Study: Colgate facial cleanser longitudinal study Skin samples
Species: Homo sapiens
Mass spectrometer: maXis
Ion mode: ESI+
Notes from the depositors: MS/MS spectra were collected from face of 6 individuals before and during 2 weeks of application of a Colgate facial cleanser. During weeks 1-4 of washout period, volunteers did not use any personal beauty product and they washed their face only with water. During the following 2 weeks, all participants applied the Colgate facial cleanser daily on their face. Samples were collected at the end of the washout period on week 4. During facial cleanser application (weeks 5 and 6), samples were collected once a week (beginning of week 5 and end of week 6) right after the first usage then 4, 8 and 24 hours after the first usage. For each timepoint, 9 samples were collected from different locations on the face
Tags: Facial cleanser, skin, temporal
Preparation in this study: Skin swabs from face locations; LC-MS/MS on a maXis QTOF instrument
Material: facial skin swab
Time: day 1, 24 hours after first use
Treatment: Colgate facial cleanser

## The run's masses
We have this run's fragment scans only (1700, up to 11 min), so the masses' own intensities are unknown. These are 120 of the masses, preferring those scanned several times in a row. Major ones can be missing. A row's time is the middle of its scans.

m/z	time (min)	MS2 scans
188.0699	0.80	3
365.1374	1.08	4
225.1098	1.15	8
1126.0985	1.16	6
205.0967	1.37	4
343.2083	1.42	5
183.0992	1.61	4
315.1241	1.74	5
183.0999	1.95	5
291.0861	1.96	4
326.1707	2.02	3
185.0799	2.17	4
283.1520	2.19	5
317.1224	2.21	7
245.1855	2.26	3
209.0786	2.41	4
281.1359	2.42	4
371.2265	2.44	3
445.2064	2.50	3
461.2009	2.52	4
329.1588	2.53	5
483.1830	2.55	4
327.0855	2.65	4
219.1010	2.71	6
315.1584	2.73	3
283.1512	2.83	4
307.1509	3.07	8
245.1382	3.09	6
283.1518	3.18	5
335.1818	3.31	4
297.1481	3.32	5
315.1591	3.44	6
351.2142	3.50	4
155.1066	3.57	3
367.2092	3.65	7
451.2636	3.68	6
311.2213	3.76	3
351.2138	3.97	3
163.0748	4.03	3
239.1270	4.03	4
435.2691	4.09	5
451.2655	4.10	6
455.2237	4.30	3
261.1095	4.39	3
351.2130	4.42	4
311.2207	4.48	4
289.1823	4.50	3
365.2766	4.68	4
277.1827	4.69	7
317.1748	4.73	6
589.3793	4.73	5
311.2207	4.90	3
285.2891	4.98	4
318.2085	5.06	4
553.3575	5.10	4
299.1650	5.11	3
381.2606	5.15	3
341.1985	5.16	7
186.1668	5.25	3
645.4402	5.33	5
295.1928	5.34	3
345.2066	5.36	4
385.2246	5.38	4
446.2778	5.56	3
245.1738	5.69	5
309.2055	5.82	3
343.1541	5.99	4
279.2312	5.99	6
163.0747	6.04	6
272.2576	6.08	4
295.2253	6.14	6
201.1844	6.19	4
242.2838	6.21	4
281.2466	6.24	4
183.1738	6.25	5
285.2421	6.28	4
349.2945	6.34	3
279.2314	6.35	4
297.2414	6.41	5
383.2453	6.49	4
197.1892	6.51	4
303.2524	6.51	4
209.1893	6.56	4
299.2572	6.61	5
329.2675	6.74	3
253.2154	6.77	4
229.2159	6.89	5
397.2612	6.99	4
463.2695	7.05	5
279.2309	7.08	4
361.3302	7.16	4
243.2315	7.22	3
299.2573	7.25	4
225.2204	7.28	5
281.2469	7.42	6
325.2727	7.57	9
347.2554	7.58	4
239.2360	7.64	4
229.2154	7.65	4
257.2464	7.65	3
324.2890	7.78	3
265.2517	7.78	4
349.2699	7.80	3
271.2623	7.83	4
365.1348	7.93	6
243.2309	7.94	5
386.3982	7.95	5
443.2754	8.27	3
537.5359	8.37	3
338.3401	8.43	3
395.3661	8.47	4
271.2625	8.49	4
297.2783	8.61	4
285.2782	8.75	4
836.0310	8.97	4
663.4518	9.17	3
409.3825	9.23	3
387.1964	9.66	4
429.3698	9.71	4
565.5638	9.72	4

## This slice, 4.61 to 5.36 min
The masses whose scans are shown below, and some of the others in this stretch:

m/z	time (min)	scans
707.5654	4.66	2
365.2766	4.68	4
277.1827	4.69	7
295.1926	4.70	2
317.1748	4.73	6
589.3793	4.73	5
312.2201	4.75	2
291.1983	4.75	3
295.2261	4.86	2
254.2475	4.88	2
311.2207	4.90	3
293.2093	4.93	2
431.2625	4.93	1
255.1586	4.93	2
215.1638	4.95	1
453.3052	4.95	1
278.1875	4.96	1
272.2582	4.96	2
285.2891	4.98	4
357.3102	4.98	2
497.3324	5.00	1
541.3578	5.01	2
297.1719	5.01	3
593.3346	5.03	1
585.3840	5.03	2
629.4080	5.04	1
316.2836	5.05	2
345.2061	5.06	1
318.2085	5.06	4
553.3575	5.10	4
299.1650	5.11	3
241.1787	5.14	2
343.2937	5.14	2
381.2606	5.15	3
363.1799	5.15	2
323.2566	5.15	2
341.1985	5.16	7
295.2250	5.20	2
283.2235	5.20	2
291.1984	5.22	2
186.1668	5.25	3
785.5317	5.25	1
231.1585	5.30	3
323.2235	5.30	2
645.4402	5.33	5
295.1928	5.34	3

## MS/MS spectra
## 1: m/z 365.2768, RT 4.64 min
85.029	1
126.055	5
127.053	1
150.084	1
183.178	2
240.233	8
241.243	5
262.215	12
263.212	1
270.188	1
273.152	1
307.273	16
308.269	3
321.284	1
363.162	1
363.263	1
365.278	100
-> [M+Na]+ of C19H38N2O3; probably Lauramidopropyl betaine, CCCCCCCCCCCC(=O)NCCC[N+](C)(C)CC(=O)[O-] or a near isomer. Likely class: Carboxylic acids and derivatives.
Peak assignments: m/z 85.029 C4H5O2+ | m/z 126.055 C6H8NO2+ | m/z 240.233 C15H30NO+ | m/z 263.212 C16H27N2O+ | m/z 365.278 precursor

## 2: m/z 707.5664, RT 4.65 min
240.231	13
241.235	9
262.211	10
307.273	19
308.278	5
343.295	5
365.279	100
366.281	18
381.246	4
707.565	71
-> Appears at about the same time as scan 1, and the two masses fit one molecule, C19H38N2O3, as [M+Na]+ there and [2M+Na]+ here. So this ion is probably C38H76N4NaO6+.
Peak assignments: m/z 262.211 C12H28N3O3+ | m/z 707.565 precursor

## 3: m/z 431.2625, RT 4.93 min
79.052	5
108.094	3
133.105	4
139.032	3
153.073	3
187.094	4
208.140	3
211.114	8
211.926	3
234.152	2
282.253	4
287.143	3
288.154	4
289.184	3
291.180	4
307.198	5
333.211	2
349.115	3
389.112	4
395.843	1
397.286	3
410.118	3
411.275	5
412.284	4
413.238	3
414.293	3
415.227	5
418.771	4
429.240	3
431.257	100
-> The ion is C20H40NaO8+. This ion alone may not settle the call.

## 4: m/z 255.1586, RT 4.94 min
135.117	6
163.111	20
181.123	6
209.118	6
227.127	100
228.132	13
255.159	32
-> Ion formula probably C14H23O4+. This scan alone may not settle the call.
Peak assignments: m/z 135.117 C10H15+ | m/z 163.111 C11H15O+ | m/z 181.123 C11H17O2+ | m/z 209.118 C12H17O3+ | m/z 227.127 C12H19O4+ | m/z 255.159 precursor
Possible structures for C14H22O4 [M+H]+ (probability): ethyl 2-hydroxy-4-oxo-6-pentylcyclohex-2-ene-1-carboxylate, CCCCCC1CC(=O)C=C(O)C1C(=O)OCC: 0.04 | CCOC(=O)CC1(C)CCC2C1C(=O)OC2(C)C: 0.03 | CCCC12CCC(O1)C(C)(C(=O)OCC)C(=O)C2: 0.03 | not listed: 0.90

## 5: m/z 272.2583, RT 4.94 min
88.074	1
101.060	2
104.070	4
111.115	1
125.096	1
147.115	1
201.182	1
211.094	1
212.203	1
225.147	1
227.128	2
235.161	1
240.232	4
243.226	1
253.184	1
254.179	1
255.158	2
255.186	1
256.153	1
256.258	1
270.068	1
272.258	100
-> C16H34NO2+; most likely C16H33NO2 as [M+H]+. No structure assigned.

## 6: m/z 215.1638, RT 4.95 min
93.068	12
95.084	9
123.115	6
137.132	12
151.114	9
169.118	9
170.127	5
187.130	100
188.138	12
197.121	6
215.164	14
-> The ion is C12H23O3+. This scan alone may not settle the call. Some main peaks are unassigned, so the spectrum may be mixed.

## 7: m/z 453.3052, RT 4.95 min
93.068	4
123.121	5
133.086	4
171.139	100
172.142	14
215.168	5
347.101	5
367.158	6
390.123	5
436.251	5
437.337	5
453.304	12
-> C22H45O9+; most likely C22H44O9 as [M+H]+. No structure assigned. This scan alone may not settle the call.
Peak assignments: m/z 133.086 C6H13O3+ | m/z 171.139 C10H19O2+
Possible structures for C22H44O9 [M+H]+ (probability): CCCCCCCC(=O)OCCOCCOCCOCCOCCOCCOCCO: 0.32 | CCCCC(CC)C(=O)OCCOCCOCCOCCOCCOCCOCCO: 0.19 | not listed: 0.49

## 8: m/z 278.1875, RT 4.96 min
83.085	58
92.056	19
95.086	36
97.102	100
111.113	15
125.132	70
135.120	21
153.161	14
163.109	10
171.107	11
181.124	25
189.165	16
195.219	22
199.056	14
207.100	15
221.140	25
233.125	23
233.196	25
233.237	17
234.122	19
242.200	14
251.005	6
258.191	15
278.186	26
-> Ion formula probably C20H24N+. This scan alone may not settle the call.

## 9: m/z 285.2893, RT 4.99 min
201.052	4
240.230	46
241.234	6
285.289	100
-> [M+H]+ of C17H36N2O; probably N-[3-(Dimethylamino)propyl]dodecanamide, CCCCCCCCCCCC(=O)NCCCN(C)C or a near isomer. This scan alone may not settle the call.
Peak assignments: m/z 240.230 C15H30NO+ | m/z 285.289 precursor

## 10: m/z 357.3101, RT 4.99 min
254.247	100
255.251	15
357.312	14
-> C20H41N2O3+; most likely C20H40N2O3 as [M+H]+. No structure assigned. This scan alone may not settle the call.
Peak assignments: m/z 254.247 C16H32NO+ | m/z 357.312 precursor

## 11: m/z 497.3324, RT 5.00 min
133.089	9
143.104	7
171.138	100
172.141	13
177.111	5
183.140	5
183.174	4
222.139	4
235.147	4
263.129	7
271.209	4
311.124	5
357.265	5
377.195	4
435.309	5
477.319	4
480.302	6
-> Ion formula probably C24H49O10+. This scan alone may not settle the call.
Peak assignments: m/z 171.138 C10H19O2+ | m/z 177.111 C8H17O4+ | m/z 183.174 C12H23O+ | m/z 235.147 C18H19+ | m/z 263.129 C15H19O4+
Possible structures for C24H48O10 [M+H]+ (probability): CCCCC(CC)C(=O)OCCOCCOCCOCCOCCOCCOCCOCCO: 0.07 | CCCCCCCC(=O)OCCOCCOCCOCCOCCOCCOCCOCCO: 0.06 | not listed: 0.87

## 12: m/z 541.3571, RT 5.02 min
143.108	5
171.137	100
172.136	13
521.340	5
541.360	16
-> Ion formula probably C26H53O11+. Likely class: Fatty Acyls.
Peak assignments: m/z 143.108 C8H15O2+ | m/z 171.137 C10H19O2+ | m/z 541.360 precursor
Possible structures for C26H52O11 [M+H]+ (probability): CCCCC(CC)C(=O)OCCOCCOCCOCCOCCOCCOCCOCCOCCO: 0.11 | CCCCCCCC(=O)OCCOCCOCCOCCOCCOCCOCCOCCOCCO: 0.08 | not listed: 0.81

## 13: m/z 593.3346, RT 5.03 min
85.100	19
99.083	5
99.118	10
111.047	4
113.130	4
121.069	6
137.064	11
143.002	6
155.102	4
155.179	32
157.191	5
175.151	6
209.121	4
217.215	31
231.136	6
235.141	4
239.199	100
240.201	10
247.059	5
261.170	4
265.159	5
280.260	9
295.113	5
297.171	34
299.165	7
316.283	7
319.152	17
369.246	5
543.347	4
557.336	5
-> Ion formula probably C26H57O10S2+. This ion alone may not settle the call.
Peak assignments: m/z 85.100 C6H13+ | m/z 99.118 C7H15+ | m/z 121.069 C5H13OS+ | m/z 143.002 C2H7O5S+ | m/z 155.179 C11H23+ | m/z 175.151 C10H23S+ | m/z 209.121 C9H21O3S+ | m/z 217.215 C13H29O2+ | m/z 231.136 C15H19O2+ | m/z 239.199 C15H27O2+ | m/z 265.159 C19H21O+ | m/z 369.246 C17H37O8+ | m/z 557.336 C26H53O10S+

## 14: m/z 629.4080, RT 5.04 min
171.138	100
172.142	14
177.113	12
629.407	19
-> Ion formula probably C30H61O13+.
Peak assignments: m/z 171.138 C10H19O2+ | m/z 629.407 precursor
Possible structures for C30H60O13 [M+H]+ (probability): CCCCC(CC)C(=O)OCCOCCOCCOCCOCCOCCOCCOCCOCCOCCOCCO: 0.10 | CCCCCCCC(=O)OCCOCCOCCOCCOCCOCCOCCOCCOCCOCCOCCO: 0.09 | not listed: 0.81

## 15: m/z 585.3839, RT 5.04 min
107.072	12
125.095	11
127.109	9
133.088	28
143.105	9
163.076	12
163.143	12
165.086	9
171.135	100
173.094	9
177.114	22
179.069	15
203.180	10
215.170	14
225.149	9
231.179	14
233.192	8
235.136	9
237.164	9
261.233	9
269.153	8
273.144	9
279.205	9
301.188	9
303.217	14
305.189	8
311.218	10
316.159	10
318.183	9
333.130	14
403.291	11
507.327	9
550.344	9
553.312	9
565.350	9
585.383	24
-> Ion formula probably C28H57O12+. This scan alone may not settle the call. Some main peaks are unassigned, so the spectrum may be mixed.

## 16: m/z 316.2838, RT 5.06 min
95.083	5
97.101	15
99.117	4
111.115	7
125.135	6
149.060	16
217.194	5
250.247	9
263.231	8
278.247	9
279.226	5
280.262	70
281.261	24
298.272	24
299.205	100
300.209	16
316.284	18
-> The ion is C18H38NO3+. This scan alone may not settle the call.

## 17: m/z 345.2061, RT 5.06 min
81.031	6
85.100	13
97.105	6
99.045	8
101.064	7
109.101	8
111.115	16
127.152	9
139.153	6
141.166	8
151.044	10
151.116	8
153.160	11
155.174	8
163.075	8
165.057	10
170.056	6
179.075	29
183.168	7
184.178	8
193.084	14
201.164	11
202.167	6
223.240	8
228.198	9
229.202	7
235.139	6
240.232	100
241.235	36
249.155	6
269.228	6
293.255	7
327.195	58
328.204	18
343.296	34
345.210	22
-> Ion formula probably C21H29O4+. Some main peaks are unassigned, so the spectrum may be mixed.

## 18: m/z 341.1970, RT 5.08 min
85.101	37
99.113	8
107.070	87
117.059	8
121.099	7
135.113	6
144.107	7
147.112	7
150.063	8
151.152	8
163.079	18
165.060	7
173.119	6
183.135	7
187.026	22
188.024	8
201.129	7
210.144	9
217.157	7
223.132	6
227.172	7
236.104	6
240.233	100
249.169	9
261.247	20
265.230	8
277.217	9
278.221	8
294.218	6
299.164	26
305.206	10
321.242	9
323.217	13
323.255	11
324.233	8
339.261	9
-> Ion formula probably C15H33O6S+. This scan alone may not settle the call. Some main peaks are unassigned, so the spectrum may be mixed.

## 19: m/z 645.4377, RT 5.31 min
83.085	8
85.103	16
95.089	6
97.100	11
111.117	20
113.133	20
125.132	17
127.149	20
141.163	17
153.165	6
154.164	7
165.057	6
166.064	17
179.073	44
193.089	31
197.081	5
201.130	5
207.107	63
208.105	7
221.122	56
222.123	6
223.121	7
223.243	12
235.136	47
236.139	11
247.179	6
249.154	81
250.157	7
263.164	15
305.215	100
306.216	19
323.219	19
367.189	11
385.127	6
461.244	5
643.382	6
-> The ion is C32H69O8S2+.
Peak assignments: m/z 83.085 C6H11+ | m/z 97.100 C7H13+ | m/z 111.117 C8H15+ | m/z 113.133 C8H17+ | m/z 125.132 C9H17+ | m/z 127.149 C9H19+ | m/z 141.163 C10H21+ | m/z 165.057 C6H13O3S+ | m/z 179.073 C7H15O3S+ | m/z 193.089 C8H17O3S+ | m/z 197.081 C10H13O4+ | m/z 201.130 C11H21OS+ | m/z 221.122 C10H21O3S+ | m/z 223.243 C16H31+ | m/z 235.136 C11H23O3S+ | m/z 263.164 C16H23O3+ | m/z 305.215 C16H33O3S+ | m/z 323.219 C19H31O4+

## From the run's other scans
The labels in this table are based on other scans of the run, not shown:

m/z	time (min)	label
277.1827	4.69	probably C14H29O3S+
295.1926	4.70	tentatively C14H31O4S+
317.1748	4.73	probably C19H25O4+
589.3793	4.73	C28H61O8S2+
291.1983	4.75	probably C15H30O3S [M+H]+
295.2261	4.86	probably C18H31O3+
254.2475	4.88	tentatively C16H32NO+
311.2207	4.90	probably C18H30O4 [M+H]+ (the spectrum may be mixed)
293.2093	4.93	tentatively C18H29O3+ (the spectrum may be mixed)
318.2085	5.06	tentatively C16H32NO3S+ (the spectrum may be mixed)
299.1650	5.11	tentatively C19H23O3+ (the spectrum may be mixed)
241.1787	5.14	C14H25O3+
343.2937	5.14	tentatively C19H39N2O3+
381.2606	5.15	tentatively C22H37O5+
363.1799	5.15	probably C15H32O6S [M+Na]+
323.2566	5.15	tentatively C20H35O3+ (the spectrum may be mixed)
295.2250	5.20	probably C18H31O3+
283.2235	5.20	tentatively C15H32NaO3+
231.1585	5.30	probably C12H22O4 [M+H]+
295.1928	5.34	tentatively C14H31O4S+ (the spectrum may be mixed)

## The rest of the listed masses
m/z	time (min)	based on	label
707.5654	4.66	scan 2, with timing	probably [2M+Na]+ of the molecule that gives 365.2766 (likely Lauramidopropyl betaine or an isomer), usually a lab contaminant
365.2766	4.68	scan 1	likely Lauramidopropyl betaine or an isomer, C19H38N2O3 [M+Na]+, usually a lab contaminant
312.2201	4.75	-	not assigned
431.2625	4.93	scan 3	probably C20H40NaO8+
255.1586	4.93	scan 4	tentatively C14H23O4+
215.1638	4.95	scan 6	probably C12H23O3+ (the spectrum may be mixed)
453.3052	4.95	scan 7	probably C22H44O9 [M+H]+, in a PEG-type series, so probably a contaminant
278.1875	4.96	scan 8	tentatively C20H24N+
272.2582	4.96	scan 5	probably C16H33NO2 [M+H]+
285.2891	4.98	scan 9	likely N-[3-(Dimethylamino)propyl]dodecanamide or an isomer, C17H36N2O [M+H]+, usually a lab contaminant
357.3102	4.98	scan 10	probably C20H40N2O3 [M+H]+
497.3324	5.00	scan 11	tentatively C24H49O10+, in a PEG-type series, so probably a contaminant
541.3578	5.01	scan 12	tentatively C26H53O11+, in a PEG-type series, so probably a contaminant
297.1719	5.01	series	likely a PEG-type polymer or detergent, one of a series 44.026 Da apart in neutral mass
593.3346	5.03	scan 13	tentatively C26H57O10S2+
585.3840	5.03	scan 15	tentatively C28H57O12+ (the spectrum may be mixed), in a PEG-type series, so probably a contaminant
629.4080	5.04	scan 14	tentatively C30H61O13+, in a PEG-type series, so probably a contaminant
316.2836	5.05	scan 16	probably C18H38NO3+
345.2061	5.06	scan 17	tentatively C21H29O4+ (the spectrum may be mixed)
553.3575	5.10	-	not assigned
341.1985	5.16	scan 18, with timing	probably [M+H]+ of the molecule that gives 363.1799 (C15H32O6S)
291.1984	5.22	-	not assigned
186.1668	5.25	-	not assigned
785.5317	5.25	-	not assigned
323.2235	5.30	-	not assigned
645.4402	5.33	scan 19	C32H69O8S2+

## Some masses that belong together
- At 4.68 min, 2 masses probably come from one molecule, likely Lauramidopropyl betaine or an isomer (C19H38N2O3), usually a lab contaminant: 365.2766 [M+Na]+ and 707.5654 [2M+Na]+.
- At 5.15 min, 2 masses probably come from one molecule, C15H32O6S: 363.1799 [M+Na]+ and 341.1985 [M+H]+.